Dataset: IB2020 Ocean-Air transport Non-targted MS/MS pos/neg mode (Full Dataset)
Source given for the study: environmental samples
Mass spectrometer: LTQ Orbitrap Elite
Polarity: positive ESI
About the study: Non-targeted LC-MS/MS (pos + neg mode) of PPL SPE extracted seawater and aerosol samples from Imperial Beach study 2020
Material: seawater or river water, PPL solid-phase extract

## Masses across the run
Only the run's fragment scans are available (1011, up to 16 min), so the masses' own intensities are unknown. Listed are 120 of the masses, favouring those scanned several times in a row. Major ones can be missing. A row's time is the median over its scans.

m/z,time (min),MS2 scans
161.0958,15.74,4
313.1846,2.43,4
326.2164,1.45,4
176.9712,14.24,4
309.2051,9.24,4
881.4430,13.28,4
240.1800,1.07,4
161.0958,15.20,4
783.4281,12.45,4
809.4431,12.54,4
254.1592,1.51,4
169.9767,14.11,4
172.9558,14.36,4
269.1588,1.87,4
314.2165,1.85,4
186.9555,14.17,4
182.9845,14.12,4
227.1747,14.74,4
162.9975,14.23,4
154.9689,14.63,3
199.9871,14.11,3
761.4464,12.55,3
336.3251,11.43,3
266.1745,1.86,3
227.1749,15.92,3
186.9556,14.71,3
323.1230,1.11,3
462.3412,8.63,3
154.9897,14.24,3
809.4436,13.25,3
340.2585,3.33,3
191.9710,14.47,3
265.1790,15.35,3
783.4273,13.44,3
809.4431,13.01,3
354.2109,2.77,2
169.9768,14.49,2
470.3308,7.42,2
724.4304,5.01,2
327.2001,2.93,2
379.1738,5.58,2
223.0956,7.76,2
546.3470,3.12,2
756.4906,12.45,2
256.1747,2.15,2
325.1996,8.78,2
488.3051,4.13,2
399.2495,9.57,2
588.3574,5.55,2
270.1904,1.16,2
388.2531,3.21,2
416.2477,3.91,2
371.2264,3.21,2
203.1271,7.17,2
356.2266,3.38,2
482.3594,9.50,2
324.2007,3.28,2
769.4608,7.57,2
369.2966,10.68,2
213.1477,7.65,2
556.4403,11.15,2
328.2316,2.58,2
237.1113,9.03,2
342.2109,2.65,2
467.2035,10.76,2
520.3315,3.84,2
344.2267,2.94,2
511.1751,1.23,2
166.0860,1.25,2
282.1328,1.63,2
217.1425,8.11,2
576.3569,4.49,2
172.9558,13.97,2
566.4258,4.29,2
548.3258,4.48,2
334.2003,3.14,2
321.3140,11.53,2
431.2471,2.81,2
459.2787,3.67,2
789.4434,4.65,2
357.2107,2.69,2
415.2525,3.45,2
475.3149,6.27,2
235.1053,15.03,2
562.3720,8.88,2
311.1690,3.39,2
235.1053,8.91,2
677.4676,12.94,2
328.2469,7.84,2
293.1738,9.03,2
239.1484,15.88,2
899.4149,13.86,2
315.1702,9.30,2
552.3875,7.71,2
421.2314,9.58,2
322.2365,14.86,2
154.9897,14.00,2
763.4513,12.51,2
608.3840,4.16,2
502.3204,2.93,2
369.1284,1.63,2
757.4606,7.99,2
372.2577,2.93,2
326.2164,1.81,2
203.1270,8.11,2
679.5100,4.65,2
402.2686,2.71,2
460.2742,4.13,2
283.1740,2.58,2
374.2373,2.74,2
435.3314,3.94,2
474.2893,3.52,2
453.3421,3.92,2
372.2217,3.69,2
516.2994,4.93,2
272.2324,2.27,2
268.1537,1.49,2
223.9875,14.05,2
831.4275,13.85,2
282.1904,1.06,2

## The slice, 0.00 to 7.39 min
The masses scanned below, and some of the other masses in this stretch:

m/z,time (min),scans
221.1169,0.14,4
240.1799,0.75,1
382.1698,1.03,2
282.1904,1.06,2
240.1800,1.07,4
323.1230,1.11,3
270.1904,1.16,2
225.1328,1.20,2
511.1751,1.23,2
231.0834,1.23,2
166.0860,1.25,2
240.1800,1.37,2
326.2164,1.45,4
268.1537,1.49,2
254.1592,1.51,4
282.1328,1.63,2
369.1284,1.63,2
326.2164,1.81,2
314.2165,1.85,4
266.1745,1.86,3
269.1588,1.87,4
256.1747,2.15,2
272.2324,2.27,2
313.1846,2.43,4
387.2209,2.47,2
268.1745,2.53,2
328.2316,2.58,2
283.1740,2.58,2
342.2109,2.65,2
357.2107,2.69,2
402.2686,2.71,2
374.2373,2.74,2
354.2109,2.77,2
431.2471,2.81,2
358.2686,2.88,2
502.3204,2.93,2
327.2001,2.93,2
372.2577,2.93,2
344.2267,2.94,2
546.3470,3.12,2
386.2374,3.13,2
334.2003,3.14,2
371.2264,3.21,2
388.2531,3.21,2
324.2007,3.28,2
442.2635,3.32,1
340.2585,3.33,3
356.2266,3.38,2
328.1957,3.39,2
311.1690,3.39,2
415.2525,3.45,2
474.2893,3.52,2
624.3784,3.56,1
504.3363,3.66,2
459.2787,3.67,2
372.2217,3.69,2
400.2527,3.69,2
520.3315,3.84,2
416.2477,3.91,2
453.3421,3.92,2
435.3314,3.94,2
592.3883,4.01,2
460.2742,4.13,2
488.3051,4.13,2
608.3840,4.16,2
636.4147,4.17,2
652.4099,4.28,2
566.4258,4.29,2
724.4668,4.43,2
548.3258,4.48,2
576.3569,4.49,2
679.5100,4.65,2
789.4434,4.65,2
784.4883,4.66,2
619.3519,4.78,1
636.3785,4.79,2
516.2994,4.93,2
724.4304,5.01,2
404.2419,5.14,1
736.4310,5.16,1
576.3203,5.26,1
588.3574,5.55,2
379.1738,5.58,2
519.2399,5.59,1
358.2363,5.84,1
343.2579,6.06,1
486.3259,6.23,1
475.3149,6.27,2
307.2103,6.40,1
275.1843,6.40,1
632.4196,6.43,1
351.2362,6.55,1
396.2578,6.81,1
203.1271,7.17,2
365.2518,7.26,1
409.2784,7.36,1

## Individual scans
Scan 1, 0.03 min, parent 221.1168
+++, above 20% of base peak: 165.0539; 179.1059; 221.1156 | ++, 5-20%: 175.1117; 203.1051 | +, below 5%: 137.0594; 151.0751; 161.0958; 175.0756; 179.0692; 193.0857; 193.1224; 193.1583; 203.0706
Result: Ion C13H17O3+, likely [M+H]+ of C13H16O3; structure open. Estimated probability 0.79.
Peak assignments:
- 137.0594 C8H9O2+
- 151.0751 C9H11O2+
- 161.0958 C11H13O+
- 165.0539 C9H9O3+
- 179.0692 C10H11O3+
- 179.1059 C11H15O2+
- 203.1051 C13H15O2+
- 221.1156 C13H17O3+ precursor

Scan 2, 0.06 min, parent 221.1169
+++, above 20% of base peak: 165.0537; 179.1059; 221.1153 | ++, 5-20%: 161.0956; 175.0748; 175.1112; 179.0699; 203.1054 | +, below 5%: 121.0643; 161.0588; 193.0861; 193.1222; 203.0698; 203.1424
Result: Ion C13H17O3+, likely [M+H]+ of C13H16O3; structure open. Estimated probability 0.78.
Peak assignments:
- 121.0643 C8H9O+
- 161.0588 C10H9O2+
- 161.0956 C11H13O+
- 165.0537 C9H9O3+
- 175.0748 C11H11O2+
- 175.1112 C12H15O+
- 179.0699 C10H11O3+
- 179.1059 C11H15O2+
- 203.1054 C13H15O2+
- 221.1153 C13H17O3+ precursor

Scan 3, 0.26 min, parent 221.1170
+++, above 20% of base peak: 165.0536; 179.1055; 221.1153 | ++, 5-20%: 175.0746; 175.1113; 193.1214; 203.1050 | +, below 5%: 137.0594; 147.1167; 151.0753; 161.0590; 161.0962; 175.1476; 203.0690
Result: Ion C13H17O3+, likely [M+H]+ of C13H16O3; structure open. Estimated probability 0.78.
Peak assignments:
- 137.0594 C8H9O2+
- 147.1167 C11H15+
- 151.0753 C9H11O2+
- 161.0590 C10H9O2+
- 165.0536 C9H9O3+
- 175.0746 C11H11O2+
- 175.1113 C12H15O+
- 179.1055 C11H15O2+
- 193.1214 C12H17O2+
- 203.1050 C13H15O2+
- 221.1153 C13H17O3+ precursor

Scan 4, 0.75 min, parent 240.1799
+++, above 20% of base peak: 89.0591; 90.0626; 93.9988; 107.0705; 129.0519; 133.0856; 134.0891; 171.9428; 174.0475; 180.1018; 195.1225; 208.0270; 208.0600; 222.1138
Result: Ion formula C10H26NO5+; adduct and structure open. This scan alone may not settle the call.

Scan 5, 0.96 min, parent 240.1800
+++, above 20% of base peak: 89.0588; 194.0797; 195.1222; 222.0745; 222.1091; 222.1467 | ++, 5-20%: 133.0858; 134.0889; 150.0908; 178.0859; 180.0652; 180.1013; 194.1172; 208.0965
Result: Ion formula C10H26NO5+; adduct and structure open. This scan alone may not settle the call.

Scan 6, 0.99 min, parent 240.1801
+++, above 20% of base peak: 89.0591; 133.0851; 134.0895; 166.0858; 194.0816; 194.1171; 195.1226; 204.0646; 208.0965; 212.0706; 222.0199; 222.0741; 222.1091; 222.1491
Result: Tentative composition C10H26NO5+.

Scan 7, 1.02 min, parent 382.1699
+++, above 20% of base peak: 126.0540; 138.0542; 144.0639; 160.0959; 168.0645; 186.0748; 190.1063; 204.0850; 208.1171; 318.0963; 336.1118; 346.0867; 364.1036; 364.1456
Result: Ion C15H28NO10+, likely [M+H]+ of C15H27NO10; structure open. Estimated probability 0.77.
Possible structures for C15H27NO10 [M+H]+ (probability):
- alpha-Fucp-(1->3)-GlcpNAcOMe, COC1OC(CO)C(O)C(OC2OC(C)C(O)C(O)C2O)C1NC(C)=O (0.10)
- COC1OC(CO)C(OC2OC(C)C(O)C(O)C2O)C(O)C1NC(C)=O (0.04)
- not listed (0.86)
Peak assignments:
- 126.0540 C6H8NO2+
- 138.0542 C7H8NO2+
- 144.0639 C6H10NO3+
- 160.0959 C7H14NO3+
- 168.0645 C8H10NO3+
- 186.0748 C8H12NO4+
- 190.1063 C8H16NO4+
- 204.0850 C8H14NO5+
- 208.1171 C8H18NO5+

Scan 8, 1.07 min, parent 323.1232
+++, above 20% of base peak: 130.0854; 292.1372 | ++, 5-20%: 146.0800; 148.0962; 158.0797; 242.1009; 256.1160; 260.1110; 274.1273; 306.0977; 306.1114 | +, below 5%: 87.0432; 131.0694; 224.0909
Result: Tentative composition C15H19N2O6+. This scan alone may not settle the call. Some main peaks are unassigned, so the spectrum may be mixed.

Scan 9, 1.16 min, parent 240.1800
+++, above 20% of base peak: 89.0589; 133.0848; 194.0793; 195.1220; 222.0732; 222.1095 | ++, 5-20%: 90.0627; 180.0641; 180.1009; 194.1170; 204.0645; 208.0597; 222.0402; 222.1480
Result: Tentatively 3,6,9,12-Tetraoxatetradecan-1-ol, CCOCCOCCOCCOCCO (C10H22O5, [M+NH4]+).

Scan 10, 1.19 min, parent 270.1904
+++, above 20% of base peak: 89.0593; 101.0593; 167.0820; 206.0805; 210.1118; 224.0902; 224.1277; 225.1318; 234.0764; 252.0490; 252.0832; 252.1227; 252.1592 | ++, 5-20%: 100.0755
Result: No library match. No formula scored well. Losses from the precursor: C2H7N to 225.1318. Fragments with one fitting formula: 100.0755 C5H10NO+.

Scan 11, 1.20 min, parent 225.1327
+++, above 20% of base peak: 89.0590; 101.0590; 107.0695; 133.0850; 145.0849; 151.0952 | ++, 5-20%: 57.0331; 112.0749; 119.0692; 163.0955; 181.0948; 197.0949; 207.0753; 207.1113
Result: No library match. No formula scored well. Fragments with one fitting formula: 163.0955 C7H15O4+, 133.0850 C6H13O3+, 119.0692 C5H11O3+, 112.0749 C6H10NO+, 107.0695 C4H11O3+, 89.0590 C4H9O2+. Possible markers: 133.0850 (polyethylene glycol unit), 89.0590 (polyethylene glycol unit).

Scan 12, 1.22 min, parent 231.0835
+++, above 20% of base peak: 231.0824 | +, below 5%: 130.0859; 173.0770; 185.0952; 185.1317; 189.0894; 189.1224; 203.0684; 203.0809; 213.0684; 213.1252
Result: Tentative composition C8H16NaO6+. This scan alone may not settle the call.

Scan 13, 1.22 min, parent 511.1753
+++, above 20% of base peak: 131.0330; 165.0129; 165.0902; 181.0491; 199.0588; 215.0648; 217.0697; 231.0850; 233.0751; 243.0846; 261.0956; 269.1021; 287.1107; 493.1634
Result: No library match. No formula scored well. Losses from the precursor: H2O to 493.1634. Fragments with one fitting formula: 165.0902 C10H13O2+, 131.0330 C5H7O4+.

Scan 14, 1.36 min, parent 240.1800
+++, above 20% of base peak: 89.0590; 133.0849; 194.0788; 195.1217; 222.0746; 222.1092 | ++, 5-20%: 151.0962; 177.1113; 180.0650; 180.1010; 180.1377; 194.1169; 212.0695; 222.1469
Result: Tentatively 3,6,9,12-Tetraoxatetradecan-1-ol, CCOCCOCCOCCOCCO (C10H22O5, [M+NH4]+).

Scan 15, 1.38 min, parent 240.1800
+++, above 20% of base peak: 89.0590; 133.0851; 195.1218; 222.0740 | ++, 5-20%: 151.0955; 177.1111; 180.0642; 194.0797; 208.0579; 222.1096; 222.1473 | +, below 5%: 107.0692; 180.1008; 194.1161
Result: Tentatively 3,6,9,12-Tetraoxatetradecan-1-ol, CCOCCOCCOCCOCCO (C10H22O5, [M+NH4]+). Estimated probability 0.61.
Possible structures for C10H22O5 [M+NH4]+ (probability):
- 3,6,9,12-Tetraoxatetradecan-1-ol, CCOCCOCCOCCOCCO (0.61)
- not listed (0.39)
Peak assignments:
- 89.0590 C4H9O2+
- 151.0955 C6H15O4+
- 177.1111 C8H17O4+
- 195.1218 C8H19O5+

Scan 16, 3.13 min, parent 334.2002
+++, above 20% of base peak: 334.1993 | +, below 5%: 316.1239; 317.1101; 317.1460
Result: Tentative composition C19H28NO4+.

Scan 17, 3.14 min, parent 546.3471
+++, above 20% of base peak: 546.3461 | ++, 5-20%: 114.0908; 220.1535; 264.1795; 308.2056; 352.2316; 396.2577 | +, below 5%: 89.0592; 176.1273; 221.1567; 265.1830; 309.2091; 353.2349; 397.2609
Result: Ion C24H52NO12+, likely [M+H]+ of C24H51NO12; structure open. Estimated probability 0.73.
Possible structures for C24H51NO12 [M+H]+ (probability):
- OCCOCCOCCOCCOCCOCCNCCOCCOCCOCCOCCOCCO (0.10)
- OCCOCCOCCOCCNCCOCCOCCOCCOCCOCCOCCOCCO (0.08)
- OCCOCCOCCOCCOCCNCCOCCOCCOCCOCCOCCOCCO (0.05)
- not listed (0.77)
Peak assignments:
- 89.0592 C4H9O2+
- 114.0908 C6H12NO+
- 176.1273 C8H18NO3+
- 220.1535 C10H22NO4+
- 264.1795 C12H26NO5+
- 308.2056 C14H30NO6+
- 352.2316 C16H34NO7+
- 396.2577 C18H38NO8+
- 546.3461 C24H52NO12+ precursor

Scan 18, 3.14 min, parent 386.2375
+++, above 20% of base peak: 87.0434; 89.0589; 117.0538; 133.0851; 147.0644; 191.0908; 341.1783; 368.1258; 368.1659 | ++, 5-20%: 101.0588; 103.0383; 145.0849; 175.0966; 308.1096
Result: Ion C16H36NO9+, likely [M+NH4]+ of C16H32O9; structure open. Estimated probability 0.81.
Peak assignments:
- 87.0434 C4H7O2+
- 89.0589 C4H9O2+
- 101.0588 C5H9O2+
- 103.0383 C4H7O3+
- 117.0538 C5H9O3+
- 133.0851 C6H13O3+
- 145.0849 C7H13O3+
- 147.0644 C6H11O4+
- 191.0908 C8H15O5+
- 341.1783 C14H29O9+

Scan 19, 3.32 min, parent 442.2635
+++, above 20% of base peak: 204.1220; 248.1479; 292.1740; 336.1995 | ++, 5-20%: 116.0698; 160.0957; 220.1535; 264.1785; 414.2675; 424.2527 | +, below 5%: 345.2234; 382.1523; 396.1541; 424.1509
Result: Tentative composition C19H40NO10+. Estimated probability 0.84.
Peak assignments:
- 116.0698 C5H10NO2+
- 160.0957 C7H14NO3+
- 204.1220 C9H18NO4+
- 220.1535 C10H22NO4+
- 248.1479 C11H22NO5+
- 264.1785 C12H26NO5+
- 292.1740 C13H26NO6+
- 336.1995 C15H30NO7+
- 414.2675 C18H40NO9+
- 424.2527 C19H38NO9+

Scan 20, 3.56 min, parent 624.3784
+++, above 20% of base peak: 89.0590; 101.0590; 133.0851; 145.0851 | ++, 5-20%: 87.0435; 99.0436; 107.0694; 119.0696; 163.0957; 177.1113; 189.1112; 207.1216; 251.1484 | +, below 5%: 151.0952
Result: Ion C26H58NO15+, likely [M+NH4]+ of C26H54O15; structure open. Estimated probability 0.96.
Peak assignments:
- 87.0435 C4H7O2+
- 89.0590 C4H9O2+
- 99.0436 C5H7O2+
- 101.0590 C5H9O2+
- 107.0694 C4H11O3+
- 119.0696 C5H11O3+
- 133.0851 C6H13O3+
- 145.0851 C7H13O3+
- 151.0952 C6H15O4+
- 163.0957 C7H15O4+
- 177.1113 C8H17O4+
- 189.1112 C9H17O4+
- 207.1216 C9H19O5+

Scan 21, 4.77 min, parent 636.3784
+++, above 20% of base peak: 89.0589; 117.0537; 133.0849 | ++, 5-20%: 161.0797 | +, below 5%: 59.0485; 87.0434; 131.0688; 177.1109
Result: Likely COC(=O)COCCOCCOCCOCCOCCOCCOCCOCCOCCOCCOCCOCCO (C27H54O15, [M+NH4]+). Estimated probability 0.74.
Possible structures for C27H54O15 [M+NH4]+ (probability):
- COC(=O)COCCOCCOCCOCCOCCOCCOCCOCCOCCOCCOCCOCCO (0.74)
- O=C(O)CCOCCOCCOCCOCCOCCOCCOCCOCCOCCOCCOCCOCCO (0.06)
- not listed (0.20)
Peak assignments:
- 59.0485 C3H7O+
- 87.0434 C4H7O2+
- 89.0589 C4H9O2+
- 117.0537 C5H9O3+
- 133.0849 C6H13O3+
- 161.0797 C7H13O4+
- 177.1109 C8H17O4+

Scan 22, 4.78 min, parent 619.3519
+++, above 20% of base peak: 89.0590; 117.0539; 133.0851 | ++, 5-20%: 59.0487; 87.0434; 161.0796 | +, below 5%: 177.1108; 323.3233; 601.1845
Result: Comes out with scan 21, and the two masses fit one molecule, C27H54O15, as [M+NH4]+ there and [M+H]+ here. So this ion is probably C27H55O15+.
Possible structures for C27H54O15 [M+H]+ (probability):
- COC(=O)COCCOCCOCCOCCOCCOCCOCCOCCOCCOCCOCCOCCO (0.46)
- O=C(O)CCOCCOCCOCCOCCOCCOCCOCCOCCOCCOCCOCCOCCO (0.15)
- not listed (0.39)
Peak assignments:
- 59.0487 C3H7O+
- 87.0434 C4H7O2+
- 89.0590 C4H9O2+
- 117.0539 C5H9O3+
- 133.0851 C6H13O3+
- 161.0796 C7H13O4+

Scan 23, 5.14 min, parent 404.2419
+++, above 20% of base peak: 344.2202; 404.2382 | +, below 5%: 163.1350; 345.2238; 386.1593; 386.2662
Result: Ion formula C23H34NO5+; adduct and structure open. Estimated probability 0.99.
Peak assignments:
- 344.2202 C21H30NO3+
- 404.2382 C23H34NO5+ precursor

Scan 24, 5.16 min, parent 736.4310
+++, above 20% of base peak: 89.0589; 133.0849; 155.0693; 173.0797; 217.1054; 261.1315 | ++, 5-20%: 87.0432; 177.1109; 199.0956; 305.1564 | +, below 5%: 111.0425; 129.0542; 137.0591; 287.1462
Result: Ion C32H66NO17+, likely [M+NH4]+ of C32H62O17; structure open. Estimated probability 0.98.
Peak assignments:
- 87.0432 C4H7O2+
- 89.0589 C4H9O2+
- 129.0542 C6H9O3+
- 133.0849 C6H13O3+
- 155.0693 C8H11O3+
- 173.0797 C8H13O4+
- 177.1109 C8H17O4+
- 199.0956 C10H15O4+
- 217.1054 C10H17O5+
- 261.1315 C12H21O6+
- 305.1564 C14H25O7+

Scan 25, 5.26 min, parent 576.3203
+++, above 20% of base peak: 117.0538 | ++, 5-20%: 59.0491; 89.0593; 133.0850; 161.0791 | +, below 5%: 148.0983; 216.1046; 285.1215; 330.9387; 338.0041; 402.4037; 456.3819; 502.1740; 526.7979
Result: Ion C24H50NO14+, likely [M+NH4]+ of C24H46O14; structure open. Estimated probability 0.92. Class: Carboxylic acids and derivatives. This scan alone may not settle the call.
Possible structures for C24H46O14 [M+NH4]+ (probability):
- O=C(O)CCOCCOCCOCCOCCOCCOCCOCCOCCOCCOCCC(=O)O (0.21)
- COC(=O)COCCOCCOCCOCCOCCOCCOCCOCCOCCOCC(=O)OC (0.20)
- not listed (0.59)
Peak assignments:
- 59.0491 C3H7O+
- 89.0593 C4H9O2+
- 117.0538 C5H9O3+
- 133.0850 C6H13O3+
- 161.0791 C7H13O4+

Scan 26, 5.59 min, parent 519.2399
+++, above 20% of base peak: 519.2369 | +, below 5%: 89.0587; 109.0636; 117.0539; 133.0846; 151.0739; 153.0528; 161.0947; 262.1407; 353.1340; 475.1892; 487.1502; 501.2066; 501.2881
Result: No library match. No formula scored well. Fragments with one fitting formula: 117.0539 C5H9O3+, 89.0587 C4H9O2+. Possible markers: 89.0587 (polyethylene glycol unit).

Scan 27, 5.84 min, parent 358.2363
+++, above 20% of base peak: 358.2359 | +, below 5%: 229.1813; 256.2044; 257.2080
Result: Ion formula C22H32NO3+; adduct and structure open. Estimated probability 0.95.
Peak assignments:
- 229.1813 C16H23N+•
- 256.2044 C18H26N+
- 358.2359 C22H32NO3+ precursor

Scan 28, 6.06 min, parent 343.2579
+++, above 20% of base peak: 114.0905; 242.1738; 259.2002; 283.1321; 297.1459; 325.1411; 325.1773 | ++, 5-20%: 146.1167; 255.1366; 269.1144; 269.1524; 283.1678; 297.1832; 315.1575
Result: Ion C18H35N2O4+, likely [M+H]+ of C18H34N2O4; structure open. Estimated probability 0.97.
Peak assignments:
- 114.0905 C6H12NO+
- 146.1167 C7H16NO2+
- 242.1738 C13H24NO3+
- 259.2002 C13H27N2O3+

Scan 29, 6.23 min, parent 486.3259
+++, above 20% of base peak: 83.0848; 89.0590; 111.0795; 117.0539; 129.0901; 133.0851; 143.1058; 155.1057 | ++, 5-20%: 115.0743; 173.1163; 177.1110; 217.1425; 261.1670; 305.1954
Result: Ion C22H48NO10+, likely [M+NH4]+ of C22H44O10; structure open. Estimated probability 0.97.
Peak assignments:
- 83.0848 C6H11+
- 89.0590 C4H9O2+
- 111.0795 C7H11O+
- 115.0743 C6H11O2+
- 117.0539 C5H9O3+
- 129.0901 C7H13O2+
- 133.0851 C6H13O3+
- 143.1058 C8H15O2+
- 155.1057 C9H15O2+
- 173.1163 C9H17O3+
- 177.1110 C8H17O4+
- 217.1425 C11H21O4+
- 261.1670 C13H25O5+

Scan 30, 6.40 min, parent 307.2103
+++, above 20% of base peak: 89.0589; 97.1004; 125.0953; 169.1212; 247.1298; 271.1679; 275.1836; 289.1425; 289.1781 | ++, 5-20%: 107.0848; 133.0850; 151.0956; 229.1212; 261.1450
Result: Ion C15H31O6+, likely [M+H]+ of C15H30O6; structure open. Estimated probability 0.96.
Possible structures for C15H30O6 [M+H]+ (probability):
- COCCCCCCCC(=O)OCCOCCOCCO (in silico) (0.07)
- COC(=O)CCCCCCCOCCOCCOCCO (in silico) (0.03)
- not listed (0.90)
Peak assignments:
- 89.0589 C4H9O2+
- 97.1004 C7H13+
- 107.0848 C8H11+
- 125.0953 C8H13O+
- 133.0850 C6H13O3+
- 151.0956 C6H15O4+
- 275.1836 C14H27O5+

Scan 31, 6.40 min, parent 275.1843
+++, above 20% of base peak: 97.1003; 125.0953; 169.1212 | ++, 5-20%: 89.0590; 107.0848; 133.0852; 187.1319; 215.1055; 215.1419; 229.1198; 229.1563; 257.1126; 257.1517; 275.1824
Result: Ion formula C14H27O5+; adduct and structure open. Estimated probability 1.00.
Peak assignments:
- 89.0590 C4H9O2+
- 97.1003 C7H13+
- 107.0848 C8H11+
- 125.0953 C8H13O+
- 133.0852 C6H13O3+
- 169.1212 C10H17O2+
- 187.1319 C10H19O3+
- 275.1824 C14H27O5+ precursor

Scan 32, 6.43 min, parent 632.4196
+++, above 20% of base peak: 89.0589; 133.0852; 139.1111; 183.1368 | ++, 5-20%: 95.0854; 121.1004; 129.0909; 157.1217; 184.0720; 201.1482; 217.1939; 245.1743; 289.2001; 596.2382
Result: Ion C29H62NO13+, likely [M+NH4]+ of C29H58O13; structure open. Estimated probability 0.93.
Peak assignments:
- 89.0589 C4H9O2+
- 95.0854 C7H11+
- 121.1004 C9H13+
- 129.0909 C7H13O2+
- 133.0852 C6H13O3+
- 139.1111 C9H15O+
- 157.1217 C9H17O2+
- 183.1368 C11H19O2+
- 201.1482 C11H21O3+
- 217.1939 C16H25+
- 289.2001 C15H29O5+

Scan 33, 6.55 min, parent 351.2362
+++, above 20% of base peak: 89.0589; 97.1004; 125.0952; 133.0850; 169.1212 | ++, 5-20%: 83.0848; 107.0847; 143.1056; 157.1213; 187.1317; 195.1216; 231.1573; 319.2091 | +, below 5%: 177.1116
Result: Ion C17H35O7+, likely [M+H]+ of C17H34O7; structure open. Estimated probability 0.99.
Peak assignments:
- 83.0848 C6H11+
- 89.0589 C4H9O2+
- 97.1004 C7H13+
- 107.0847 C8H11+
- 125.0952 C8H13O+
- 133.0850 C6H13O3+
- 143.1056 C8H15O2+
- 157.1213 C9H17O2+
- 169.1212 C10H17O2+
- 177.1116 C8H17O4+
- 187.1317 C10H19O3+
- 195.1216 C8H19O5+
- 231.1573 C12H23O4+
- 319.2091 C16H31O6+

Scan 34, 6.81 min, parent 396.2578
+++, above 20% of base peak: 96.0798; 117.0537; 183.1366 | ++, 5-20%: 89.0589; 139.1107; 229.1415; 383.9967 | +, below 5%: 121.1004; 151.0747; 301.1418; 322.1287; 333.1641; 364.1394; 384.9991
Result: Ion formula C18H38NO8+; adduct and structure open. Estimated probability 0.97.
Peak assignments:
- 89.0589 C4H9O2+
- 117.0537 C5H9O3+
- 121.1004 C9H13+
- 139.1107 C9H15O+
- 183.1366 C11H19O2+

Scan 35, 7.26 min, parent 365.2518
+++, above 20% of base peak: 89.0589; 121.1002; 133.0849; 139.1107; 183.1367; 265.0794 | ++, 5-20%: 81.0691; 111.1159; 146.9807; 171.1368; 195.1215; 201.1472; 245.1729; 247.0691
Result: Ion C18H37O7+, likely [M+H]+ of C18H36O7; structure open. Estimated probability 0.99.
Peak assignments:
- 81.0691 C6H9+
- 89.0589 C4H9O2+
- 111.1159 C8H15+
- 121.1002 C9H13+
- 133.0849 C6H13O3+
- 139.1107 C9H15O+
- 171.1368 C10H19O2+
- 183.1367 C11H19O2+
- 195.1215 C8H19O5+
- 201.1472 C11H21O3+
- 245.1729 C13H25O4+

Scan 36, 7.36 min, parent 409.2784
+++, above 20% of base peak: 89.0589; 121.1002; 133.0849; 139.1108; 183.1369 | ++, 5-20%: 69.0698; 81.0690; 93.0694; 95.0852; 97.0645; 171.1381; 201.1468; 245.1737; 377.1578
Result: Ion C20H41O8+, likely [M+H]+ of C20H40O8; structure open. Estimated probability 0.95.
Peak assignments:
- 69.0698 C5H9+
- 81.0690 C6H9+
- 89.0589 C4H9O2+
- 93.0694 C7H9+
- 95.0852 C7H11+
- 97.0645 C6H9O+
- 121.1002 C9H13+
- 133.0849 C6H13O3+
- 139.1108 C9H15O+
- 183.1369 C11H19O2+
- 201.1468 C11H21O3+
- 245.1737 C13H25O4+

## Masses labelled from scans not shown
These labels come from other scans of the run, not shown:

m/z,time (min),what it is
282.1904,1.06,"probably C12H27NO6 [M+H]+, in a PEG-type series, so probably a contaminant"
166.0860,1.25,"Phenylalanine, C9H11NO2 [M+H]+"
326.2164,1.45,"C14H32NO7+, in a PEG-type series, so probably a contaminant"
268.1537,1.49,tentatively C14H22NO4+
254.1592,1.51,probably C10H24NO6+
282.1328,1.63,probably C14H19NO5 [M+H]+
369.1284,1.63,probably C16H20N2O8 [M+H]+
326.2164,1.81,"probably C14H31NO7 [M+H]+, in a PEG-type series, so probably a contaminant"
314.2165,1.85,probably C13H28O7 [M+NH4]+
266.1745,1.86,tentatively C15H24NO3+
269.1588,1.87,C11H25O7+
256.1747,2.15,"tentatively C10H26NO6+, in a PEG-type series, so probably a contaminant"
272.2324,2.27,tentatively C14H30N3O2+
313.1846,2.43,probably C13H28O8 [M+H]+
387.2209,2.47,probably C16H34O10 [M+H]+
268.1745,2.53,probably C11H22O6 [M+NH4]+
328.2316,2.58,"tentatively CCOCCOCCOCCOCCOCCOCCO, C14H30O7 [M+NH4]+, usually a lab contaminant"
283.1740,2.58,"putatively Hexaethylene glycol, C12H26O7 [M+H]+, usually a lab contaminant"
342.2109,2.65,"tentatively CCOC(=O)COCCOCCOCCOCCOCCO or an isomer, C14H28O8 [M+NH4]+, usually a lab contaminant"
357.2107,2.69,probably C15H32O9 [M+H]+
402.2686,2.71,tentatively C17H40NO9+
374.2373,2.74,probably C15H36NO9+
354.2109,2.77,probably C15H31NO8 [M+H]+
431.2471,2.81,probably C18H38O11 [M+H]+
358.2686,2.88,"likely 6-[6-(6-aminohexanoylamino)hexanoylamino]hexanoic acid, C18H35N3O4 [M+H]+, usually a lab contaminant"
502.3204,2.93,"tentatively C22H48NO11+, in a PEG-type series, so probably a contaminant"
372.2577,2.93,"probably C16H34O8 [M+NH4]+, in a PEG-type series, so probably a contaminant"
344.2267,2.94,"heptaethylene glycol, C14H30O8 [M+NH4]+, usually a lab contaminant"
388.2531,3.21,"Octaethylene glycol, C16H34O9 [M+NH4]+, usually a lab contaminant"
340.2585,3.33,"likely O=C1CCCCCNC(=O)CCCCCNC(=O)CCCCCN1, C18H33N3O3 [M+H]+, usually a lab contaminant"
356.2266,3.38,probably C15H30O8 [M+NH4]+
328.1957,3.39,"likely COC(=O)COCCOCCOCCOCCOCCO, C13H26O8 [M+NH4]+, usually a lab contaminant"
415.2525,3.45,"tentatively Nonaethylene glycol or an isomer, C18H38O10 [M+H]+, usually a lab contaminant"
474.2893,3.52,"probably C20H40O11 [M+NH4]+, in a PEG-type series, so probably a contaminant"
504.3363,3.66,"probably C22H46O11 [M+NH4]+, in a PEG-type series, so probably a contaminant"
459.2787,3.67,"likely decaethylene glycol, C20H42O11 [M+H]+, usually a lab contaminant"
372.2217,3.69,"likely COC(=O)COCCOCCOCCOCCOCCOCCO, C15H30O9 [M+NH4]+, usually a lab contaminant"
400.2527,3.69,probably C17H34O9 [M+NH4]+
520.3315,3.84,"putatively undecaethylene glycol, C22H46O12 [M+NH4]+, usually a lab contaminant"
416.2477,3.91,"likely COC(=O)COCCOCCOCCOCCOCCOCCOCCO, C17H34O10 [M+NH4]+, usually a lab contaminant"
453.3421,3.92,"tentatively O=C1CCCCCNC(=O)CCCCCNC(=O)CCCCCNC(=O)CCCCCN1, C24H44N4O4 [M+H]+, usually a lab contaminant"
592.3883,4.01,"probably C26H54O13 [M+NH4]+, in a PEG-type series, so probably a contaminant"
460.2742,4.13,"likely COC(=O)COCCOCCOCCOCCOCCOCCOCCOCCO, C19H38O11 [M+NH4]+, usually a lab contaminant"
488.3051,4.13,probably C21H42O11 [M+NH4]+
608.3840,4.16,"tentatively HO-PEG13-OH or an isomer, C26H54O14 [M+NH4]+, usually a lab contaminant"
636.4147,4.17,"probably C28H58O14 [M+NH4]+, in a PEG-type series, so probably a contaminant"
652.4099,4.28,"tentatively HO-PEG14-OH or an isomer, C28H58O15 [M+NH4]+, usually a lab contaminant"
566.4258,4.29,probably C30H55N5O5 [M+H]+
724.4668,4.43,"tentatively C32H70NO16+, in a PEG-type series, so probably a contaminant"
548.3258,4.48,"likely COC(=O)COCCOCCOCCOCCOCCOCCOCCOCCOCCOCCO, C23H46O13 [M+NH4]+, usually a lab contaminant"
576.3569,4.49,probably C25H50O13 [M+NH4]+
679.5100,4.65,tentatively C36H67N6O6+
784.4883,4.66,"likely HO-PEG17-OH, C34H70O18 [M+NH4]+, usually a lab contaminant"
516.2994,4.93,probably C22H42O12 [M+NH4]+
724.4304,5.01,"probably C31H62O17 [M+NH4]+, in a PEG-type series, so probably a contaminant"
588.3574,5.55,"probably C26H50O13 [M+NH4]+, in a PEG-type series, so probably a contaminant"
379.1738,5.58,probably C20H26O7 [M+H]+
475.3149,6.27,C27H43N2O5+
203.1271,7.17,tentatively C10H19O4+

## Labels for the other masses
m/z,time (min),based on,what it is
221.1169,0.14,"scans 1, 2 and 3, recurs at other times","probably C13H16O3 [M+H]+ (perhaps background, or a peak's tail)"
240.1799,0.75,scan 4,probably C10H26NO5+
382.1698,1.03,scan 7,probably C15H27NO10 [M+H]+
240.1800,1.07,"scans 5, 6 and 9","tentatively 3,6,9,12-Tetraoxatetradecan-1-ol, C10H22O5 [M+NH4]+, usually a lab contaminant"
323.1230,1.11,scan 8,tentatively C15H19N2O6+ (the spectrum may be mixed)
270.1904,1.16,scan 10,unassigned
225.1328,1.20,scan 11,unassigned
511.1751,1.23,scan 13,unassigned
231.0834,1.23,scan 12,tentatively C8H16NaO6+
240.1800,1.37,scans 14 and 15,"tentatively 3,6,9,12-Tetraoxatetradecan-1-ol, C10H22O5 [M+NH4]+, usually a lab contaminant"
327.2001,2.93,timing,"probably [M+H]+ of the molecule that gives 344.2267 (heptaethylene glycol), usually a lab contaminant"
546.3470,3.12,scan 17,"probably C24H51NO12 [M+H]+, in a PEG-type series, so probably a contaminant"
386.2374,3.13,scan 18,"probably C16H32O9 [M+NH4]+, in a PEG-type series, so probably a contaminant"
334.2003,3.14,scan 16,tentatively C19H28NO4+
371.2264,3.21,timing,"probably [M+H]+ of the molecule that gives 388.2531 (Octaethylene glycol), usually a lab contaminant"
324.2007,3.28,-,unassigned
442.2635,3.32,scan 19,tentatively C19H40NO10+
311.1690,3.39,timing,"probably [M+H]+ of the molecule that gives 328.1957 (likely COC(=O)COCCOCCOCCOCCOCCO), usually a lab contaminant"
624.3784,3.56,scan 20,probably C26H54O15 [M+NH4]+
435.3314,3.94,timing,"probably [M+H-H2O]+ of the molecule that gives 453.3421 (tentatively O=C1CCCCCNC(=O)CCCCCNC(=O)CCCCCNC(=O)CCCCCN1), usually a lab contaminant"
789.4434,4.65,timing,"probably [M+Na]+ of the molecule that gives 784.4883 (likely HO-PEG17-OH), usually a lab contaminant"
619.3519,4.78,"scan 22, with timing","probably [M+H]+ of the molecule that gives 636.3785 (C27H54O15), usually a lab contaminant"
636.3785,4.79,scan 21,"likely COC(=O)COCCOCCOCCOCCOCCOCCOCCOCCOCCOCCOCCOCCO, C27H54O15 [M+NH4]+, usually a lab contaminant"
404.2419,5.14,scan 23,C23H34NO5+
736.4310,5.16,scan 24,probably C32H62O17 [M+NH4]+
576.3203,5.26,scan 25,probably C24H46O14 [M+NH4]+
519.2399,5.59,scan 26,unassigned
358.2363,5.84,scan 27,C22H32NO3+
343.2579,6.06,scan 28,probably C18H34N2O4 [M+H]+
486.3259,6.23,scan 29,probably C22H44O10 [M+NH4]+
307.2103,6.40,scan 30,probably C15H30O6 [M+H]+
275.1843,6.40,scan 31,C14H27O5+
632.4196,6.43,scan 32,probably C29H58O13 [M+NH4]+
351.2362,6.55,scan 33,probably C17H34O7 [M+H]+
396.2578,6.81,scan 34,C18H38NO8+
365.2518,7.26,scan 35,probably C18H36O7 [M+H]+
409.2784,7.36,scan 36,probably C20H40O8 [M+H]+

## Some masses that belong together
- At 2.94 min, 2 masses probably come from one molecule, heptaethylene glycol (C14H30O8), usually a lab contaminant: 344.2267 [M+NH4]+ and 327.2001 [M+H]+.
- At 3.21 min, 2 masses probably come from one molecule, Octaethylene glycol (C16H34O9), usually a lab contaminant: 388.2531 [M+NH4]+ and 371.2264 [M+H]+.
- At 3.39 min, 2 masses probably come from one molecule, likely COC(=O)COCCOCCOCCOCCOCCO (C13H26O8), usually a lab contaminant: 328.1957 [M+NH4]+ and 311.1690 [M+H]+.
- At 3.92 min, 2 masses probably come from one molecule, tentatively O=C1CCCCCNC(=O)CCCCCNC(=O)CCCCCNC(=O)CCCCCN1 (C24H44N4O4), usually a lab contaminant: 453.3421 [M+H]+ and 435.3314 [M+H-H2O]+.
- At 4.66 min, 2 masses probably come from one molecule, likely HO-PEG17-OH (C34H70O18), usually a lab contaminant: 784.4883 [M+NH4]+ and 789.4434 [M+Na]+.
- At 4.79 min, 2 masses probably come from one molecule, likely COC(=O)COCCOCCOCCOCCOCCOCCOCCOCCOCCOCCOCCOCCO (C27H54O15), usually a lab contaminant: 636.3785 [M+NH4]+ and 619.3519 [M+H]+.